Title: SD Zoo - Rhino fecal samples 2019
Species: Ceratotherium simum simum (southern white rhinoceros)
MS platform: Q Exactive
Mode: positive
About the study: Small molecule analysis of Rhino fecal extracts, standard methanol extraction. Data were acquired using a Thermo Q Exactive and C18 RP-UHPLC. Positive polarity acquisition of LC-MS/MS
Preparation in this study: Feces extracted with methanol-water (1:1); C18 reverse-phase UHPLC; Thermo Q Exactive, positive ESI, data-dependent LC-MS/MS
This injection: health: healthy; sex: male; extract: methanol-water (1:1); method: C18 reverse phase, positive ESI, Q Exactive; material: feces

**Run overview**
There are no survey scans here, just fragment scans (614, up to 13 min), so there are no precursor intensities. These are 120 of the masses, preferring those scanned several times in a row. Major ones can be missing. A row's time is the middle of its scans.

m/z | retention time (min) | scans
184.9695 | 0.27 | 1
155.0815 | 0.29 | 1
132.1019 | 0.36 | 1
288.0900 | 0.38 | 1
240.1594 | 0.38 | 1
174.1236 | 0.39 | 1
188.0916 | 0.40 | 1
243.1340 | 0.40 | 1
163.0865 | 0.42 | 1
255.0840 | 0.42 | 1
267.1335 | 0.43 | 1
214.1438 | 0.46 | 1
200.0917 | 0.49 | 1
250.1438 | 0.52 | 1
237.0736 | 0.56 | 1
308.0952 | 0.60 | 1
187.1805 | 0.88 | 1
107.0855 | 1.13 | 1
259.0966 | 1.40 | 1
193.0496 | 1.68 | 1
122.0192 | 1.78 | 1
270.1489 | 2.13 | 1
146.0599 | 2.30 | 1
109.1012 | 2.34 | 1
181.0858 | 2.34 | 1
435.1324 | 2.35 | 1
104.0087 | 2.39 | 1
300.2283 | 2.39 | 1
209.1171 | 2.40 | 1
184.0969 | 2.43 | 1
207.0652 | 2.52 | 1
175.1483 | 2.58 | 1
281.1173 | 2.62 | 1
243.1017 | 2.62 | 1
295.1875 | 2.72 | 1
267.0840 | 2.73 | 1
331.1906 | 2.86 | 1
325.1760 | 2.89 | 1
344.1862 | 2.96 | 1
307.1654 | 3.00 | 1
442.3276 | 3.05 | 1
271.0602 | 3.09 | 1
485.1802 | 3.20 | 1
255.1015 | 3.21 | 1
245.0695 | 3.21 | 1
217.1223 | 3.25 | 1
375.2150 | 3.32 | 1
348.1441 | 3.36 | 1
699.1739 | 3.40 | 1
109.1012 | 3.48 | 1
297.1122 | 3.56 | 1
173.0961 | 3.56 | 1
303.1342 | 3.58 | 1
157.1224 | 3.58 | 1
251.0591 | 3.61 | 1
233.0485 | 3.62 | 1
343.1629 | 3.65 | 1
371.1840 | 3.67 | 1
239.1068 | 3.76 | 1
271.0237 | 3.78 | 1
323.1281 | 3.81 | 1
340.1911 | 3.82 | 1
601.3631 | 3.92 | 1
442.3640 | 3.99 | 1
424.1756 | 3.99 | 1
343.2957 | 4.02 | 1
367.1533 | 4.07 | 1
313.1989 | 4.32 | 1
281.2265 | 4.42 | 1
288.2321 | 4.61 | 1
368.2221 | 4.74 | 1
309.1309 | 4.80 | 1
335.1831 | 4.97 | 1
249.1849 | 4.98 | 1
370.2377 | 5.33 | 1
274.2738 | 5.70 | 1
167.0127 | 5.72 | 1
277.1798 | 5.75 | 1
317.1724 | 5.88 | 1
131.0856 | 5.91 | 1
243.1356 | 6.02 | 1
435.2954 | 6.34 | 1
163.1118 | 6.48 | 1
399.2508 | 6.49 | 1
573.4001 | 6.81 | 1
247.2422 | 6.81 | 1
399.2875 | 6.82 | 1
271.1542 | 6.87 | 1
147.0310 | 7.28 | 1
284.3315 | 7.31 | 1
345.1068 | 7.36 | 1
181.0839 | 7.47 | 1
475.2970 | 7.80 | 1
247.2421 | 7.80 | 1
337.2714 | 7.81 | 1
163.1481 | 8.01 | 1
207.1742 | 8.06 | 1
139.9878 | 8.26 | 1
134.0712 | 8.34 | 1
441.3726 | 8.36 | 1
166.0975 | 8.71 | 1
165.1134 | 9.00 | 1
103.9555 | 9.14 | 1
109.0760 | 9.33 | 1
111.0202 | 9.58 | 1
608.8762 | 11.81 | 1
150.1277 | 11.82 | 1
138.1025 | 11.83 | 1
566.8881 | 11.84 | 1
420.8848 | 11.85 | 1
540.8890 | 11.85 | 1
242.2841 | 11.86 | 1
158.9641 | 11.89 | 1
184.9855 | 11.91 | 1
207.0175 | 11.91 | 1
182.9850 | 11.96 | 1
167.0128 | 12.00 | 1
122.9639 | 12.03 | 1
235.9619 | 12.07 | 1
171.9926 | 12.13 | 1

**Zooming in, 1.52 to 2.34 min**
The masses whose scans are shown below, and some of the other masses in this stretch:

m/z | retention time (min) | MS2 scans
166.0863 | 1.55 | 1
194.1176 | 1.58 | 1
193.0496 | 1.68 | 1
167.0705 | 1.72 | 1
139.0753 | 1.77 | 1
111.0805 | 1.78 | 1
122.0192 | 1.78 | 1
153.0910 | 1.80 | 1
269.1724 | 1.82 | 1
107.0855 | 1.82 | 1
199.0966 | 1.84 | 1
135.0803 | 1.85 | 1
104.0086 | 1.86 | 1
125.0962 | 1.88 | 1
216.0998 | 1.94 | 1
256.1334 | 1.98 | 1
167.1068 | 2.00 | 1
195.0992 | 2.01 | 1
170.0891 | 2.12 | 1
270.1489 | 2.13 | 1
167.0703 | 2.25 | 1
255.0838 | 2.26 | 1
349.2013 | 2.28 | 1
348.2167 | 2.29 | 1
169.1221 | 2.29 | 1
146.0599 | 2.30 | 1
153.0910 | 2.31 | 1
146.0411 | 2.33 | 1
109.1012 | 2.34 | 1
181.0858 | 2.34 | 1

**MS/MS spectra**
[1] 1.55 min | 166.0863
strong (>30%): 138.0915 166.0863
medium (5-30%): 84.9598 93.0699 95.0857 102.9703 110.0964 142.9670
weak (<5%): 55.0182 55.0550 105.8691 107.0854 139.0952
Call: The ion is C9H12NO2+. Confidence 0.99.
Peak formulas, by exact mass: 93.0699 C7H9+ (loss of C2H3NO2) | 95.0857 C7H11+ (loss of C2HNO2) | 110.0964 C7H12N+ (loss of C2O2) | 138.0915 C8H12NO+ (loss of CO) | 166.0863 precursor

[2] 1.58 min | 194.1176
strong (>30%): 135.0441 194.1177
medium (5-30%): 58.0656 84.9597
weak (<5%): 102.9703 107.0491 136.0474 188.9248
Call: The ion is C11H16NO2+. Confidence 1.00.
Possible structures for C11H16NO2 [M]+ (probability): (4-carboxyphenyl)methyl-trimethylazanium, C[N+](C)(C)Cc1ccc(C(=O)O)cc1 0.32 | (3-carboxyphenyl)methyl-trimethylazanium, C[N+](C)(C)Cc1cccc(C(=O)O)c1 0.05 | not listed 0.63
Peak formulas, by exact mass: 58.0656 C3H8N+ | 107.0491 C7H7O+ (loss of C4H9NO) | 135.0441 C8H7O2+ (loss of C3H9N) | 194.1177 precursor

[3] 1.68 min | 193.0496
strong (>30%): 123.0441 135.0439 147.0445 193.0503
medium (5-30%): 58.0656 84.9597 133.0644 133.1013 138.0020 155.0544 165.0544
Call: C10H9O4+; most likely C10H8O4 as [M+H]+. No structure assigned. Confidence 0.89.
Peak formulas, by exact mass: 123.0441 C7H7O2+ (loss of C3H2O2) | 135.0439 C8H7O2+ (loss of C2H2O2) | 147.0445 C9H7O2+ (loss of CH2O2) | 165.0544 C9H9O3+ (loss of CO) | 193.0503 precursor

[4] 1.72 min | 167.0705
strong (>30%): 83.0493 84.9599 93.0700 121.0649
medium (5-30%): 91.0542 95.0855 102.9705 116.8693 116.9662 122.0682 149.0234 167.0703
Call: The ion is C9H11O3+. Confidence 0.98.
Possible structures for C9H10O3 [M+H]+ (probability): 3-phenyllactic acid, O=C(O)C(O)Cc1ccccc1 0.04 | 2-(4-hydroxyphenyl)propionic acid, CC(C(=O)O)c1ccc(O)cc1 0.04 | 2-(4-methylphenoxy)acetic acid, Cc1ccc(OCC(=O)O)cc1 0.04 | not listed 0.88
Peak formulas, by exact mass: 83.0493 C5H7O+ (loss of C4H4O2) | 91.0542 C7H7+ (loss of C2H4O3) | 93.0700 C7H9+ (loss of C2H2O3) | 95.0855 C7H11+ (loss of C2O3) | 121.0649 C8H9O+ (loss of CH2O2) | 167.0703 precursor

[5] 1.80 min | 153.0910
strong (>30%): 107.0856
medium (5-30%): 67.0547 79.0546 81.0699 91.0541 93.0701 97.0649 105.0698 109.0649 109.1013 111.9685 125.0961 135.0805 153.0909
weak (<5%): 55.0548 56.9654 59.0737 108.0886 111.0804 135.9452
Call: The ion is C9H13O2+. Confidence 1.00.
Peak formulas, by exact mass: 67.0547 C5H7+ (loss of C4H6O2) | 79.0546 C6H7+ (loss of C3H6O2) | 81.0699 C6H9+ (loss of C3H4O2) | 91.0541 C7H7+ (loss of C2H6O2) | 93.0701 C7H9+ (loss of C2H4O2) | 97.0649 C6H9O+ (loss of C3H4O) | 105.0698 C8H9+ (loss of CH4O2) | 107.0856 C8H11+ (loss of CH2O2) | 109.0649 C7H9O+ (loss of C2H4O) | 109.1013 C8H13+ (loss of CO2) | 111.0804 C7H11O+ (loss of C2H2O) | 125.0961 C8H13O+ (loss of CO) | 135.0805 C9H11O+ (loss of H2O) | 153.0909 precursor

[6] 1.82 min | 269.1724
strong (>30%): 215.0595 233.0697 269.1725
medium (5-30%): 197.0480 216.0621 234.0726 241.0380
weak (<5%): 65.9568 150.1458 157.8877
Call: Ion formula probably C13H26NaO4+.

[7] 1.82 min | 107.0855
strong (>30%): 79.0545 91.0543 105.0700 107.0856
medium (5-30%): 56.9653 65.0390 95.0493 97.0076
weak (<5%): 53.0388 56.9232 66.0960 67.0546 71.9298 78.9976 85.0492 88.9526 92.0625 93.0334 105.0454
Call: The ion is C8H11+. Confidence 1.00.
Possible structures for C8H12O [M+H-H2O]+ (probability): 2,5-dimethylcyclohexa-2,4-dien-1-ol, CC1=CC=C(C)C(O)C1 0.07 | 1,5-dimethylcyclohexa-2,4-dien-1-ol, CC1=CC=CC(C)(O)C1 0.06 | 1,4-dimethylcyclohexa-2,4-dien-1-ol, CC1=CCC(C)(O)C=C1 0.05 | not listed 0.82
Peak formulas, by exact mass: 65.0390 C5H5+ (loss of C3H6) | 79.0545 C6H7+ (loss of C2H4) | 91.0543 C7H7+ (loss of CH4) | 107.0856 precursor

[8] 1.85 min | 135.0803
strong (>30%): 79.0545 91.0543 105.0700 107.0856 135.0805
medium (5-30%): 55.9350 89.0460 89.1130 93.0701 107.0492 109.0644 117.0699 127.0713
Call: The ion is C9H11O+. Confidence 1.00.
Peak formulas, by exact mass: 79.0545 C6H7+ (loss of C3H4O) | 91.0543 C7H7+ (loss of C2H4O) | 93.0701 C7H9+ (loss of C2H2O) | 105.0700 C8H9+ (loss of CH2O) | 107.0492 C7H7O+ (loss of C2H4) | 107.0856 C8H11+ (loss of CO) | 109.0644 C7H9O+ (loss of C2H2) | 117.0699 C9H9+ (loss of H2O) | 135.0805 precursor

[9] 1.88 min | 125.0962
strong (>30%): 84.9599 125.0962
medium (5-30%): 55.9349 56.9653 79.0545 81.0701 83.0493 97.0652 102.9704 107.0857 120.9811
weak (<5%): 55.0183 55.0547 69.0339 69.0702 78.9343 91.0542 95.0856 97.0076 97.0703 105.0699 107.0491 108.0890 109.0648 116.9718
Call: C8H13O+; most likely C8H12O as [M+H]+. No structure assigned. Much of the strong signal is not assigned to this ion.

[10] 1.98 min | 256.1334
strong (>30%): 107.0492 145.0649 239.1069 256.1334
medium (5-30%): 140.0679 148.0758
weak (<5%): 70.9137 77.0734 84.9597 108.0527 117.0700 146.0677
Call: The ion is C16H18NO2+. Confidence 1.00. Class: Isoquinolines and derivatives.
Peak formulas, by exact mass: 107.0492 C7H7O+ | 145.0649 C10H9O+ | 148.0758 C9H10NO+ | 239.1069 C16H15O2+ (loss of NH3) | 256.1334 precursor

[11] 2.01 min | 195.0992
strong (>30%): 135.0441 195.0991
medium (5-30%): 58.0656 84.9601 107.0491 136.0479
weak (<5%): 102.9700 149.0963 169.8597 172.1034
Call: Fragments with one fitting formula: 58.0656 C3H8N+.

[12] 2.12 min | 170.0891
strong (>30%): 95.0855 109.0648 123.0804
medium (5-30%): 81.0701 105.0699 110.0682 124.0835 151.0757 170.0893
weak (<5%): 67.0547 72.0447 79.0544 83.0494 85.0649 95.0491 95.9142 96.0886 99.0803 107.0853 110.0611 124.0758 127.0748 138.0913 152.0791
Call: Fragments with one fitting formula: 95.0855 C7H11+.

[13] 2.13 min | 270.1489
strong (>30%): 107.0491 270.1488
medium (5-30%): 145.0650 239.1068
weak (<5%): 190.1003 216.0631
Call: The ion is C17H20NO2+. Confidence 1.00.
Peak formulas, by exact mass: 107.0491 C7H7O+ | 145.0650 C10H9O+ | 239.1068 C16H15O2+ (loss of CH5N) | 270.1488 precursor

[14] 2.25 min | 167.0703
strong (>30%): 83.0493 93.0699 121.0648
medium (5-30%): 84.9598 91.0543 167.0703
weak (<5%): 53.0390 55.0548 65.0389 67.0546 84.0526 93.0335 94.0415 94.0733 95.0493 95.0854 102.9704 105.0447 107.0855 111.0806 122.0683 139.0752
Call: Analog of 2-Hydroxyphenylacetic acid (O=C(O)Cc1ccccc1O); mass difference +14.0157, +CH2. So [M+H]+ of C9H10O3. Reads as one more CH2 (methylated form or homolog). The formula is firmer than the structure.
Peak formulas, by exact mass: 91.0543 C7H7+ (loss of C2H4O3) | 93.0699 C7H9+ (loss of C2H2O3) | 95.0493 C6H7O+ (loss of C3H4O2) | 121.0648 C8H9O+ (loss of CH2O2) | 167.0703 precursor

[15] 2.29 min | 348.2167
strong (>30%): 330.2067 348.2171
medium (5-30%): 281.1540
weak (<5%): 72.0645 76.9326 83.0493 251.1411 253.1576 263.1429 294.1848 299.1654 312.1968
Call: C20H30NO4+; most likely C20H29NO4 as [M+H]+. No structure assigned. Confidence 0.89.
Peak formulas, by exact mass: 83.0493 C5H7O+ | 263.1429 C19H19O+ | 281.1540 C19H21O2+ | 294.1848 C20H24NO+ (loss of 3 H2O) | 312.1968 C20H26NO2+ (loss of 2 H2O) | 330.2067 C20H28NO3+ (loss of H2O) | 348.2171 precursor

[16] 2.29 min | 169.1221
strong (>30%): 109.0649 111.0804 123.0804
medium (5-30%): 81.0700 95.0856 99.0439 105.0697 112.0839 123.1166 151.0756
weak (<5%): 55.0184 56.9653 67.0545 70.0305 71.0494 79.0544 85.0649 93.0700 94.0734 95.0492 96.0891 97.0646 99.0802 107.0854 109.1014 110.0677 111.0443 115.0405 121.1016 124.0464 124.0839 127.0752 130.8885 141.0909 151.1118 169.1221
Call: The ion is C10H17O2+. Confidence 1.00.
Peak formulas, by exact mass: 81.0700 C6H9+ (loss of C4H8O2) | 85.0649 C5H9O+ (loss of C5H8O) | 95.0856 C7H11+ (loss of C3H6O2) | 99.0439 C5H7O2+ (loss of C5H10) | 99.0802 C6H11O+ (loss of C4H6O) | 105.0697 C8H9+ | 109.0649 C7H9O+ (loss of C3H8O) | 111.0804 C7H11O+ (loss of C3H6O) | 123.0804 C8H11O+ (loss of C2H6O) | 123.1166 C9H15+ (loss of CH2O2) | 151.1118 C10H15O+ (loss of H2O) | 169.1221 precursor

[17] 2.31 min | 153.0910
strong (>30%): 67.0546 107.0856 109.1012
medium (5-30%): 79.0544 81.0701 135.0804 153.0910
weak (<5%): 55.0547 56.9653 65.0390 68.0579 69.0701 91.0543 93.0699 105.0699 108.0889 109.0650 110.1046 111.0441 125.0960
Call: The ion is C9H13O2+. Confidence 1.00.
Peak formulas, by exact mass: 55.0547 C4H7+ (loss of C5H6O2) | 67.0546 C5H7+ (loss of C4H6O2) | 79.0544 C6H7+ (loss of C3H6O2) | 81.0701 C6H9+ (loss of C3H4O2) | 107.0856 C8H11+ (loss of CH2O2) | 109.1012 C8H13+ (loss of CO2) | 125.0960 C8H13O+ (loss of CO) | 135.0804 C9H11O+ (loss of H2O) | 153.0910 precursor

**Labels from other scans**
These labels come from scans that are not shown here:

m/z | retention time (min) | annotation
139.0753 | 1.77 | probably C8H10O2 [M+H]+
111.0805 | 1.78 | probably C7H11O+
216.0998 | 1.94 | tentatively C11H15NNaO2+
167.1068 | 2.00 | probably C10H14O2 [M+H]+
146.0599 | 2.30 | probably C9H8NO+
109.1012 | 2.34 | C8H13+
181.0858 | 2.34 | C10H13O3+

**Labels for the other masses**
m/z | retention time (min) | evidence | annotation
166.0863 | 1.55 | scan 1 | C9H12NO2+
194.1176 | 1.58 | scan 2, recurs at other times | C11H16NO2+ (perhaps background, or a peak's tail)
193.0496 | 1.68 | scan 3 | probably C10H8O4 [M+H]+
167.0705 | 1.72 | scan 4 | C9H11O3+
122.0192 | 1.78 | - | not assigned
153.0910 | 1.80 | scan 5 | C9H13O2+
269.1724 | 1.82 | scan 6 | tentatively C13H26NaO4+
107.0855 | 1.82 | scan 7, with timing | probably [M+H-H2O]+ of the molecule that gives 125.0962 (C8H12O)
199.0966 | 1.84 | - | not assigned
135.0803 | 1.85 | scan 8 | C9H11O+
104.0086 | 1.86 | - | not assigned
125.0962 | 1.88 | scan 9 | probably C8H12O [M+H]+ (the spectrum may be mixed)
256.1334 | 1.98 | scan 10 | C16H18NO2+
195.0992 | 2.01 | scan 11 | not assigned
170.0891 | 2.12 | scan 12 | not assigned
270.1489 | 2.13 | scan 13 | C17H20NO2+
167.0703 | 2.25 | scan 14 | probably C9H10O3 [M+H]+
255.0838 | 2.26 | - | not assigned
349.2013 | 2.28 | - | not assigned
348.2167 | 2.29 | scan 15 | probably C20H29NO4 [M+H]+
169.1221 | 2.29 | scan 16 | C10H17O2+
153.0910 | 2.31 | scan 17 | C9H13O2+
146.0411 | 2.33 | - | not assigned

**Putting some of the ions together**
- At 1.88 min, 2 masses probably come from one molecule, C8H12O: 125.0962 [M+H]+ and 107.0855 [M+H-H2O]+.